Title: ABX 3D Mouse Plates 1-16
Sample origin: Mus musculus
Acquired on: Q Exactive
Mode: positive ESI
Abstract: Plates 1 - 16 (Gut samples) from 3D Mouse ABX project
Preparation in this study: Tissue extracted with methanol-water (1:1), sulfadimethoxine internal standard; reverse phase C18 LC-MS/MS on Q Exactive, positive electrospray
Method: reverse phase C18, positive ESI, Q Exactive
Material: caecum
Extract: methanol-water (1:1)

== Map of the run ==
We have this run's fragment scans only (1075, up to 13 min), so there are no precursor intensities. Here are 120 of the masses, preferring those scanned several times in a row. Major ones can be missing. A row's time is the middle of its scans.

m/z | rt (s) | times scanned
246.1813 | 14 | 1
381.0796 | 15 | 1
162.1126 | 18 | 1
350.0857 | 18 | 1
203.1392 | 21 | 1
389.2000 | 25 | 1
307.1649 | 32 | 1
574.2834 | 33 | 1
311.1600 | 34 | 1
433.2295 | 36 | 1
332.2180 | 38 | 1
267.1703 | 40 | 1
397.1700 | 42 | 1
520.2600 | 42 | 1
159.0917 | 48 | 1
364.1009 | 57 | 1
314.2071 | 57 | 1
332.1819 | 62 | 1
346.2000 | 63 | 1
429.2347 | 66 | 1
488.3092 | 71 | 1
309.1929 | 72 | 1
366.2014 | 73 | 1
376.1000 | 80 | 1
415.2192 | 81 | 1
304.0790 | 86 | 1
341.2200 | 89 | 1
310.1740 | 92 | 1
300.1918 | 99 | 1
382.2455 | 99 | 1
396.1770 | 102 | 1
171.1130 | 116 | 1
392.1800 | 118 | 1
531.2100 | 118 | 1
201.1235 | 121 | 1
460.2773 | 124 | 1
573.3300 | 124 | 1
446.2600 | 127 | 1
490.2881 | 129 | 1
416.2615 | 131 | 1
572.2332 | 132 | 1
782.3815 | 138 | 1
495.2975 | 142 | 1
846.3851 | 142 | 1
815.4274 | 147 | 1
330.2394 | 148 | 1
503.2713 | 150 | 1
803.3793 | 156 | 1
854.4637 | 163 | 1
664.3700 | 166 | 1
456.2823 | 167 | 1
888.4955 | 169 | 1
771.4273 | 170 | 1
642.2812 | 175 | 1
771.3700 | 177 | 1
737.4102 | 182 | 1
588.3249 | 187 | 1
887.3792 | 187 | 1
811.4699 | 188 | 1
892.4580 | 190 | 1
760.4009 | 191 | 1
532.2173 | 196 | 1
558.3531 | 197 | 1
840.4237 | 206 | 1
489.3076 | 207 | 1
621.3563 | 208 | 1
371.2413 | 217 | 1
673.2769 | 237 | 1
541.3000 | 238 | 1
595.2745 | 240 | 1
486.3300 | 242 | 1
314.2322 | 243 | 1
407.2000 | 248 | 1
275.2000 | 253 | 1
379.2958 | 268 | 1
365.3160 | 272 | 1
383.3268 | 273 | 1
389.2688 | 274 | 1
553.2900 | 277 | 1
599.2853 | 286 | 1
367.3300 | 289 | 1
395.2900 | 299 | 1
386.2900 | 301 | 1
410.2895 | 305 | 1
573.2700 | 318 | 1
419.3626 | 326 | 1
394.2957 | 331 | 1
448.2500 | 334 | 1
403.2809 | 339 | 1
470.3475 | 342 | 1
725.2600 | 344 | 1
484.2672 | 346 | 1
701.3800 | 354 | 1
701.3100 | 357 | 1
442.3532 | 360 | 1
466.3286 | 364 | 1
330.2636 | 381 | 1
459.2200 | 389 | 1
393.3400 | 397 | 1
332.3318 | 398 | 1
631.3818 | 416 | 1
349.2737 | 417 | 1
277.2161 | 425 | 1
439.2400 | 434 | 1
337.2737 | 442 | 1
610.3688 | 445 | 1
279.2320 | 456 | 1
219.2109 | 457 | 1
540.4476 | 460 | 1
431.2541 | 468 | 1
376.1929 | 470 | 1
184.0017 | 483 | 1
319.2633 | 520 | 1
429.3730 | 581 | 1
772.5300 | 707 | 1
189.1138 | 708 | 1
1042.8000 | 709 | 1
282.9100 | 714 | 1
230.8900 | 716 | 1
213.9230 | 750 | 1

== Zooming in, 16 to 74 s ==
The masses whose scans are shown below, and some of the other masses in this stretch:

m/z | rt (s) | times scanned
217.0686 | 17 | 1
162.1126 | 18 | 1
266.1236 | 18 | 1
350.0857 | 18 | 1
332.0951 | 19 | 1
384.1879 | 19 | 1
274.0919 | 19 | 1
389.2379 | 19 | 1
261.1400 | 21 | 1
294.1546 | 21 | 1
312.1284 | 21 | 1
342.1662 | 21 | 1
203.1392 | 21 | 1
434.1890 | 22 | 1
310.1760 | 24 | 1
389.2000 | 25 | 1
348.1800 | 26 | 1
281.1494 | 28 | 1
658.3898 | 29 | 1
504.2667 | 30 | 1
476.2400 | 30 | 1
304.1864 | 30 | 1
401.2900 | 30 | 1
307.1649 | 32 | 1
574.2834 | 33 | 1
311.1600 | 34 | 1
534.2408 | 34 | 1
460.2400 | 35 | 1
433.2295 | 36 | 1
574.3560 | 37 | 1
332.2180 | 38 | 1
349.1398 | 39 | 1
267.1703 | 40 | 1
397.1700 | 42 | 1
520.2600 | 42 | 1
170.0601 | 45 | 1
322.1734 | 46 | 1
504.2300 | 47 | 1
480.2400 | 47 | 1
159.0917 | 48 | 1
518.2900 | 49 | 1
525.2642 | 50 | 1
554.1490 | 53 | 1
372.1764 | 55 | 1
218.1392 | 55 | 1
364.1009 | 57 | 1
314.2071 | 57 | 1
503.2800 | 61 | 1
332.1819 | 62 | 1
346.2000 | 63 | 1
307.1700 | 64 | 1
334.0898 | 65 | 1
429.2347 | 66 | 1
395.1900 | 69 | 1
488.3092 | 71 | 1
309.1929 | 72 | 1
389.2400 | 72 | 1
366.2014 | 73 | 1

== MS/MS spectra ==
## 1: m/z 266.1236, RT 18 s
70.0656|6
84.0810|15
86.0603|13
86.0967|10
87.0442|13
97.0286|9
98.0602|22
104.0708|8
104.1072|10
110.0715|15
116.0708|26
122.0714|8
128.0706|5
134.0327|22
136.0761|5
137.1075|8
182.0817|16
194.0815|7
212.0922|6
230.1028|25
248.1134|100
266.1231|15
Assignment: Precursor loses H2O to 248.1134, 2 H2O to 230.1028, C6H12O6 to 86.0603. Peaks explained: 248.1134 C10H18NO6+, 116.0708 C5H10NO2+. Tentatively 1-[(3-carboxypropyl)amino]-1-deoxy-fructofuranose, O=C(O)CCCNCC1(O)OC(CO)C(O)C1O or a related isomer (C10H19NO7, [M+H]+).
Ranked candidates for C10H19NO7 [M+H]+:
1-[(3-carboxypropyl)amino]-1-deoxy-fructofuranose, O=C(O)CCCNCC1(O)OC(CO)C(O)C1O 37%
O=C(O)CCCNCC1(O)OCC(O)C(O)C1O 3%
not listed 60%

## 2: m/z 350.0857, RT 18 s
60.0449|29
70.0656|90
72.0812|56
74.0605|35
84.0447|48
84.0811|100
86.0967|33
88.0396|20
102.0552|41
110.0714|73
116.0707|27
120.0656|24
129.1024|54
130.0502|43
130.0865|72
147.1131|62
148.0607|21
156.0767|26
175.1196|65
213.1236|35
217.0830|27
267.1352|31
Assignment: By mass alone: 147.1131 C6H15N2O2+, 130.0865 C6H12NO2+, 110.0714 C5H8N3+, 84.0811 C5H10N+, 70.0656 C4H8N+. Tentative formulas, best first: C10H17N5O7P+, score 0.33. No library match.

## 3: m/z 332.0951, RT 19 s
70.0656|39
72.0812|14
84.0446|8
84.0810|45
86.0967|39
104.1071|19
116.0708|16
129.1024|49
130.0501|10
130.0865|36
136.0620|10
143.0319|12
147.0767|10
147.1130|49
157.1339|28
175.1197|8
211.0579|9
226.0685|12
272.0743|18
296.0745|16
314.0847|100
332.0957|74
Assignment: Precursor loses H2O to 314.0847, 2 H2O to 296.0745, C2H4O2 to 272.0743. Ion C11H19NNaO9+, likely [M+Na]+ of C11H19NO9; structure open. This scan alone may not settle the call.
Ranked candidates for C11H19NO9 [M+Na]+:
N-acetylneuraminate, CC(=O)NC1C(O)CC(O)(C(=O)O)OC1C(O)C(O)CO 25%
CC(=O)NC(O)(CC(=O)C(=O)O)CC(O)C(O)C(O)CO 7%
CC(=O)N(O)C1C(O)CC(O)(C(=O)O)OC1CC(O)CO 7%
CC(=O)NC1CC(O)(C(=O)O)OC(C(O)C(O)CO)C1O 6%
not listed 55%

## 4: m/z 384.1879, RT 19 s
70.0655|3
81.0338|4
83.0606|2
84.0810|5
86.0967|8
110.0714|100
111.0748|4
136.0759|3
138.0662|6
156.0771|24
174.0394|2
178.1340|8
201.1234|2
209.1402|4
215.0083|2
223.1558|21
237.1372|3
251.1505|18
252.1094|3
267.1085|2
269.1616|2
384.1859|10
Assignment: Peaks explained: 223.1558 C11H19N4O+, 156.0771 C6H10N3O2+, 110.0714 C5H8N3+, 86.0967 C5H12N+. Tentatively CC(C)CC(NC(=O)C(Cc1cnc[nH]1)NC(=O)C(N)CC(=O)O)C(=O)O or a related isomer (C16H25N5O6, [M+H]+). Likely class: Polypeptides.

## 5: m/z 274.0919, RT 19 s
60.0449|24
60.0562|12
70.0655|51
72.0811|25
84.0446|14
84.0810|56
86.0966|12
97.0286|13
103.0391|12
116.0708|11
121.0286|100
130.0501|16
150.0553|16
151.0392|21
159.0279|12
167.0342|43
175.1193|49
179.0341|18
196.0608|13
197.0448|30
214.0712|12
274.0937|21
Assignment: Assigned product ions: 197.0448 C9H9O5+, 167.0342 C8H7O4+, 121.0286 C7H5O2+, 84.0810 C5H10N+, 72.0811 C4H10N+, 70.0655 C4H8N+. Ion formula C11H16NO7+; adduct and structure open. Likely class: Organooxygen compounds.

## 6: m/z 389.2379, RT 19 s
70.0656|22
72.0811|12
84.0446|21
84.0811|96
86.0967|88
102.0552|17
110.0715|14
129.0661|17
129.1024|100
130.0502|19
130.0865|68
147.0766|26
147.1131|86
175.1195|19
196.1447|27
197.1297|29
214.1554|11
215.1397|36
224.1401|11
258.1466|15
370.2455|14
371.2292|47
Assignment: Precursor loses H2O to 371.2292. Tentatively glutamylleucyllysine, CC(C)CC(NC(=O)C(N)CCC(=O)O)C(=O)NC(CCCCN)C(=O)O or a related isomer (C17H32N4O6, [M+H]+).
Ranked candidates for C17H32N4O6 [M+H]+:
glutamylleucyllysine, CC(C)CC(NC(=O)C(N)CCC(=O)O)C(=O)NC(CCCCN)C(=O)O 21%
leucylglutamyllysine, CC(C)CC(N)C(=O)NC(CCC(=O)O)C(=O)NC(CCCCN)C(=O)O 9%
glutamylisoleucyllysine, CCC(C)C(NC(=O)C(N)CCC(=O)O)C(=O)NC(CCCCN)C(=O)O 6%
IEK, CCC(C)C(N)C(=O)NC(CCC(=O)O)C(=O)NC(CCCCN)C(=O)O 4%
not listed 60%

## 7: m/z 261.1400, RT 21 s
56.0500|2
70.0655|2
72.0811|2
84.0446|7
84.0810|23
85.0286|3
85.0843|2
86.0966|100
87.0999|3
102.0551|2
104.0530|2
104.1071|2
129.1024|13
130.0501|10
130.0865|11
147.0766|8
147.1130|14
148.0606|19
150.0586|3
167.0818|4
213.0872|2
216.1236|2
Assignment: By mass alone: 147.1130 C6H15N2O2+, 130.0865 C6H12NO2+, 86.0966 C5H12N+, 84.0810 C5H10N+, 84.0446 C4H6NO+. No confident formula. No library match.

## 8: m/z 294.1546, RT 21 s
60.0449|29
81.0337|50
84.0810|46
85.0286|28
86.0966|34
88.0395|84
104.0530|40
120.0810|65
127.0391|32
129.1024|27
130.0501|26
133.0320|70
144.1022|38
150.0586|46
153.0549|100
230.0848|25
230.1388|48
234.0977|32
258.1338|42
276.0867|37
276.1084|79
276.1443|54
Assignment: Precursor loses H2O to 276.1443, 2 H2O to 258.1338, CH2O2 + H2O to 230.1388. Peaks explained: 153.0549 C8H9O3+, 88.0395 C3H6NO2+. Ion formula probably C12H24NO7+.

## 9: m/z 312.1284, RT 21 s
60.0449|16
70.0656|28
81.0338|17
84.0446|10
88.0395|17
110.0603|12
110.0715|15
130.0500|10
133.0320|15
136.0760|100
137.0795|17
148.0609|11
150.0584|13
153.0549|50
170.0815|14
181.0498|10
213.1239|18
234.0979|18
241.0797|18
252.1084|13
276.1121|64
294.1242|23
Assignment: Precursor loses C2H4O2 to 252.1084. Ion formula probably C11H22NO9+. This ion alone may not settle the call.

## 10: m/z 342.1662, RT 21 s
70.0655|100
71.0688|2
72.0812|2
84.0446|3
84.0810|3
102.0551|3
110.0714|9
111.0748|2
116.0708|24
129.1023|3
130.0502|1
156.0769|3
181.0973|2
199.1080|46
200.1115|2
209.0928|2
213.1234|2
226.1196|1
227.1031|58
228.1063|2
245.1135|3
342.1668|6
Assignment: [M+H]+ of C15H23N3O6; probably Pro-Glu-Pro, O=C(O)CCC(NC(=O)C1CCCN1)C(=O)N1CCCC1C(=O)O or a near isomer.

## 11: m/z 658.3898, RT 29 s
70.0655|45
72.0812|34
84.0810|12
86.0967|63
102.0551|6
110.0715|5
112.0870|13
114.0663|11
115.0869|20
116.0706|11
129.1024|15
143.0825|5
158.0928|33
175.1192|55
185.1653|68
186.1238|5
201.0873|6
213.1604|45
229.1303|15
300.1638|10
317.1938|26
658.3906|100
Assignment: Ion C28H52N9O9+, likely [M+H]+ of C28H51N9O9; structure open.

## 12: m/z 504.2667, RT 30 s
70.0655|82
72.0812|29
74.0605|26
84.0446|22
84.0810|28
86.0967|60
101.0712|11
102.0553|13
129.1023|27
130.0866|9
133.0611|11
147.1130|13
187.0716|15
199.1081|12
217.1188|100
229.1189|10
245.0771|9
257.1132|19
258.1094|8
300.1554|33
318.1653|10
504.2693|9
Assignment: Ion C21H38N5O9+, likely [M+H]+ of C21H37N5O9; structure open.
Ranked candidates for C21H37N5O9 [M+H]+:
CC(C)C(N)C(=O)NC(CO)C(=O)NC(C(=O)N1CCCC1C(=O)NC(C(=O)O)C(C)O)C(C)O (in silico) 11%
not listed 89%

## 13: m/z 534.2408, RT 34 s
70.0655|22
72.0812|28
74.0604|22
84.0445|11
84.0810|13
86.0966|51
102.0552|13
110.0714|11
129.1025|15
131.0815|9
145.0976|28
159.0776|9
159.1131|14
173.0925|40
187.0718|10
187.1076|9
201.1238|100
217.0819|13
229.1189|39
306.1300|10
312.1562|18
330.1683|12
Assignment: Assigned ions: 201.1238 C9H17N2O3+, 173.0925 C7H13N2O3+, 86.0966 C5H12N+. Ion C21H36N5O11+, likely [M+H]+ of C21H35N5O11; structure open.
Ranked candidates for C21H35N5O11 [M+H]+:
CCC(C)C(NC(=O)C(N)CC(=O)O)C(=O)NC(C(=O)NC(C)C(=O)NC(CC(=O)O)C(=O)O)C(C)O (in silico) 17%
CC(C)CC(NC(=O)C(N)CC(=O)O)C(=O)NC(C(=O)NC(C)C(=O)NC(CC(=O)O)C(=O)O)C(C)O 6%
not listed 77%

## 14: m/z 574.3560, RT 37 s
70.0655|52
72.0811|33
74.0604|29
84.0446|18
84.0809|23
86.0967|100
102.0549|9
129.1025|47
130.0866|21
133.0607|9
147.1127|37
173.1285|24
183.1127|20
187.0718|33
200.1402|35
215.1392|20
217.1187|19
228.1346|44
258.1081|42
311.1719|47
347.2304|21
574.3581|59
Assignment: Ion C25H48N7O8+, likely [M+H]+ of C25H47N7O8; structure open. Likely class: Carboxylic acids and derivatives.

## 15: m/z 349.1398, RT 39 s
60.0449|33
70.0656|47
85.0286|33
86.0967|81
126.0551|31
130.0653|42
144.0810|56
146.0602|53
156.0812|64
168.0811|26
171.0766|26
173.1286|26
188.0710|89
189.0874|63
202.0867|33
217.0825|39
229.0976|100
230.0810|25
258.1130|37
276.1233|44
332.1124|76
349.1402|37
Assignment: Ion C17H21N2O6+, likely [M+H]+ of C17H20N2O6; structure open.
Ranked candidates for C17H20N2O6 [M+H]+:
O=C(O)CCCC(NC(Cc1c[nH]c2ccccc12)C(=O)O)C(=O)O 31%
CC(=O)OC(C)C(NC(Cc1c[nH]c2ccccc12)C(=O)O)C(=O)O 4%
not listed 65%

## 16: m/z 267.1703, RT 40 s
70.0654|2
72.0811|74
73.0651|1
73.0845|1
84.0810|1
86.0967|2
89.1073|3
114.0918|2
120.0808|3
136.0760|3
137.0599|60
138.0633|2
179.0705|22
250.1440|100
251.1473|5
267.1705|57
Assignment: Ion C14H23N2O3+, likely [M+H]+ of C14H22N2O3; structure open. Likely class: Phenols.
Ranked candidates for C14H22N2O3 [M+H]+:
COc1cc(CCC(=O)NCCCCN)ccc1O 53%
not listed 47%

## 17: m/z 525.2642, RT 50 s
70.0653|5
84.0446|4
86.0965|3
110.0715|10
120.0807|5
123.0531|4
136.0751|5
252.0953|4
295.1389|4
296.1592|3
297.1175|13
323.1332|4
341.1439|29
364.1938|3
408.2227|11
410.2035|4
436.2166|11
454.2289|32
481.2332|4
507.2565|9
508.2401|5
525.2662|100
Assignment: Fragment formulas: 408.2227 C17H31N5NaO5+, 341.1439 C12H22N4NaO6+, 297.1175 C10H18N4NaO5+. Ion C21H38N6NaO8+, likely [M+Na]+ of C21H38N6O8; structure open.

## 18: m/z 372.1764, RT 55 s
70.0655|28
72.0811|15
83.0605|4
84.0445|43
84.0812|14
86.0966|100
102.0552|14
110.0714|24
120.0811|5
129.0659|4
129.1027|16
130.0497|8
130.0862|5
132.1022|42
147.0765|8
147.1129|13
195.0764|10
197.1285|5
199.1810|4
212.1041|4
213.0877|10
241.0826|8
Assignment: Fragments: 132.1022 C6H14NO2+, 110.0714 C5H8N3+, 86.0966 C5H12N+, 84.0445 C4H6NO+, 72.0811 C4H10N+, 70.0655 C4H8N+. Ion formula C16H26N3O7+; adduct and structure open. Likely class: Carboxylic acids and derivatives.
Ranked candidates for C16H27N3O8 [M+H-H2O]+:
Glu-Glu-Leu, CC(C)CC(NC(=O)C(CCC(=O)O)NC(=O)C(N)CCC(=O)O)C(=O)O 10%
Glu-Glu-Ile, CCC(C)C(NC(=O)C(CCC(=O)O)NC(=O)C(N)CCC(=O)O)C(=O)O 4%
not listed 86%

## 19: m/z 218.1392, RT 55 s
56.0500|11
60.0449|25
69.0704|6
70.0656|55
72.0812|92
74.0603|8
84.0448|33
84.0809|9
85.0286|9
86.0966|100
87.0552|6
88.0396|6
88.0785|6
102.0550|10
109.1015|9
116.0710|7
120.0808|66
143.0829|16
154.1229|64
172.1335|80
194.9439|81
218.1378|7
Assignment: Fragment formulas: 172.1335 C9H18NO2+, 154.1229 C9H16NO+, 120.0808 C8H10N+, 86.0966 C5H12N+, 72.0812 C4H10N+, 70.0656 C4H8N+. Ion formula C10H20NO4+; adduct and structure open.

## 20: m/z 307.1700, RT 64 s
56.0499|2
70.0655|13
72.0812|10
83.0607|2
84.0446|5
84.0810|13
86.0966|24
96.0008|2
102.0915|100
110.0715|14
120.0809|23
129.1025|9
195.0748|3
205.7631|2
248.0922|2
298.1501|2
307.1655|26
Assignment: By mass alone: 120.0809 C8H10N+, 110.0715 C5H8N3+, 102.0915 C5H12NO+, 86.0966 C5H12N+, 84.0810 C5H10N+. No confident formula. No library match.

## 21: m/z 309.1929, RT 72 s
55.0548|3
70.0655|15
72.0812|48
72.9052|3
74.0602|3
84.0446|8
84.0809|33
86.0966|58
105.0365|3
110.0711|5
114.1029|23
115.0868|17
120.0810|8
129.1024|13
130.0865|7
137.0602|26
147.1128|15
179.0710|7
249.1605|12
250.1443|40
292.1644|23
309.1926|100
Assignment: Peaks explained: 250.1443 C14H20NO3+, 137.0602 C8H9O2+, 114.1029 C5H12N3+, 86.0966 C5H12N+, 84.0809 C5H10N+, 72.0812 C4H10N+. Ion C15H25N4O3+, likely [M+H]+ of C15H24N4O3; structure open.
Ranked candidates for C15H24N4O3 [M+H]+:
COc1cc(CCC(=O)NCCCCNC(=N)N)ccc1O (in silico) 11%
COc1ccc(CCC(=O)NCCCCNC(=N)N)cc1O (in silico) 8%
not listed 81%

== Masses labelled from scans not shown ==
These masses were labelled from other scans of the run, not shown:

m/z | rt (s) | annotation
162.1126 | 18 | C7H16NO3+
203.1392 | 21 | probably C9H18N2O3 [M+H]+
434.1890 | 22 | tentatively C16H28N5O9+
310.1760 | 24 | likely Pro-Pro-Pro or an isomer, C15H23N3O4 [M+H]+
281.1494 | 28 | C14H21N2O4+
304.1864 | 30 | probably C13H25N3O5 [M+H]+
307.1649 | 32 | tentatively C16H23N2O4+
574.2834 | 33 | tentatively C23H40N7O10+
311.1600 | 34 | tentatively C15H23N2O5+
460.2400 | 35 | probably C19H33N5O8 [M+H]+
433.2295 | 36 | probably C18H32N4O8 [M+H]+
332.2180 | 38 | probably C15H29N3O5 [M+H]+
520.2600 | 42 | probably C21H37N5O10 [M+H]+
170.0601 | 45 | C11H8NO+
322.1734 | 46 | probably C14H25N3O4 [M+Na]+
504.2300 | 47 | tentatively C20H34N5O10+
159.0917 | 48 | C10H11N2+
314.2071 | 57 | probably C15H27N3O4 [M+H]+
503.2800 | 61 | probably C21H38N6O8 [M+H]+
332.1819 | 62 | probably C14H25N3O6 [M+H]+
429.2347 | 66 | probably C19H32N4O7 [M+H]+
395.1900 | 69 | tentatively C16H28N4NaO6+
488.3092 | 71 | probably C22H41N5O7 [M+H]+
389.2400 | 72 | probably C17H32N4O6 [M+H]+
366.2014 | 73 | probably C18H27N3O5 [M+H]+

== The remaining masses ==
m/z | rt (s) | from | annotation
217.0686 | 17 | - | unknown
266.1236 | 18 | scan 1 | tentatively 1-[(3-carboxypropyl)amino]-1-deoxy-fructofuranose or an isomer, C10H19NO7 [M+H]+
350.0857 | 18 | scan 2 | unknown
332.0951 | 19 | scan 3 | probably C11H19NO9 [M+Na]+
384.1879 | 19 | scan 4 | tentatively CC(C)CC(NC(=O)C(Cc1cnc[nH]1)NC(=O)C(N)CC(=O)O)C(=O)O or an isomer, C16H25N5O6 [M+H]+
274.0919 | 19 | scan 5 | C11H16NO7+
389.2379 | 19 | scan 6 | tentatively glutamylleucyllysine or an isomer, C17H32N4O6 [M+H]+
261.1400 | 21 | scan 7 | unknown
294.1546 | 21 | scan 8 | tentatively C12H24NO7+
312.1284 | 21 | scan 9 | tentatively C11H22NO9+
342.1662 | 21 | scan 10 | likely Pro-Glu-Pro or an isomer, C15H23N3O6 [M+H]+
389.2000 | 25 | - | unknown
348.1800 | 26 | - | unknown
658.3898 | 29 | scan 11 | probably C28H51N9O9 [M+H]+
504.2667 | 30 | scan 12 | probably C21H37N5O9 [M+H]+
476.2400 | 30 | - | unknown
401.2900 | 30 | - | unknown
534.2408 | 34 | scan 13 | probably C21H35N5O11 [M+H]+
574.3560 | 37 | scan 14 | probably C25H47N7O8 [M+H]+
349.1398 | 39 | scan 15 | probably C17H20N2O6 [M+H]+
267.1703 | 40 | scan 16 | probably C14H22N2O3 [M+H]+
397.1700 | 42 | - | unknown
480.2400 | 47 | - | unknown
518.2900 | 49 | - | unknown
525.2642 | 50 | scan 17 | probably C21H38N6O8 [M+Na]+
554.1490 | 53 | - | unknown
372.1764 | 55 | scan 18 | C16H26N3O7+
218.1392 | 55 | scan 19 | C10H20NO4+
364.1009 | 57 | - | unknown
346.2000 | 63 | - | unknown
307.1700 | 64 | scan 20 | unknown
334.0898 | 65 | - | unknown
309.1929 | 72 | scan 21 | probably C15H24N4O3 [M+H]+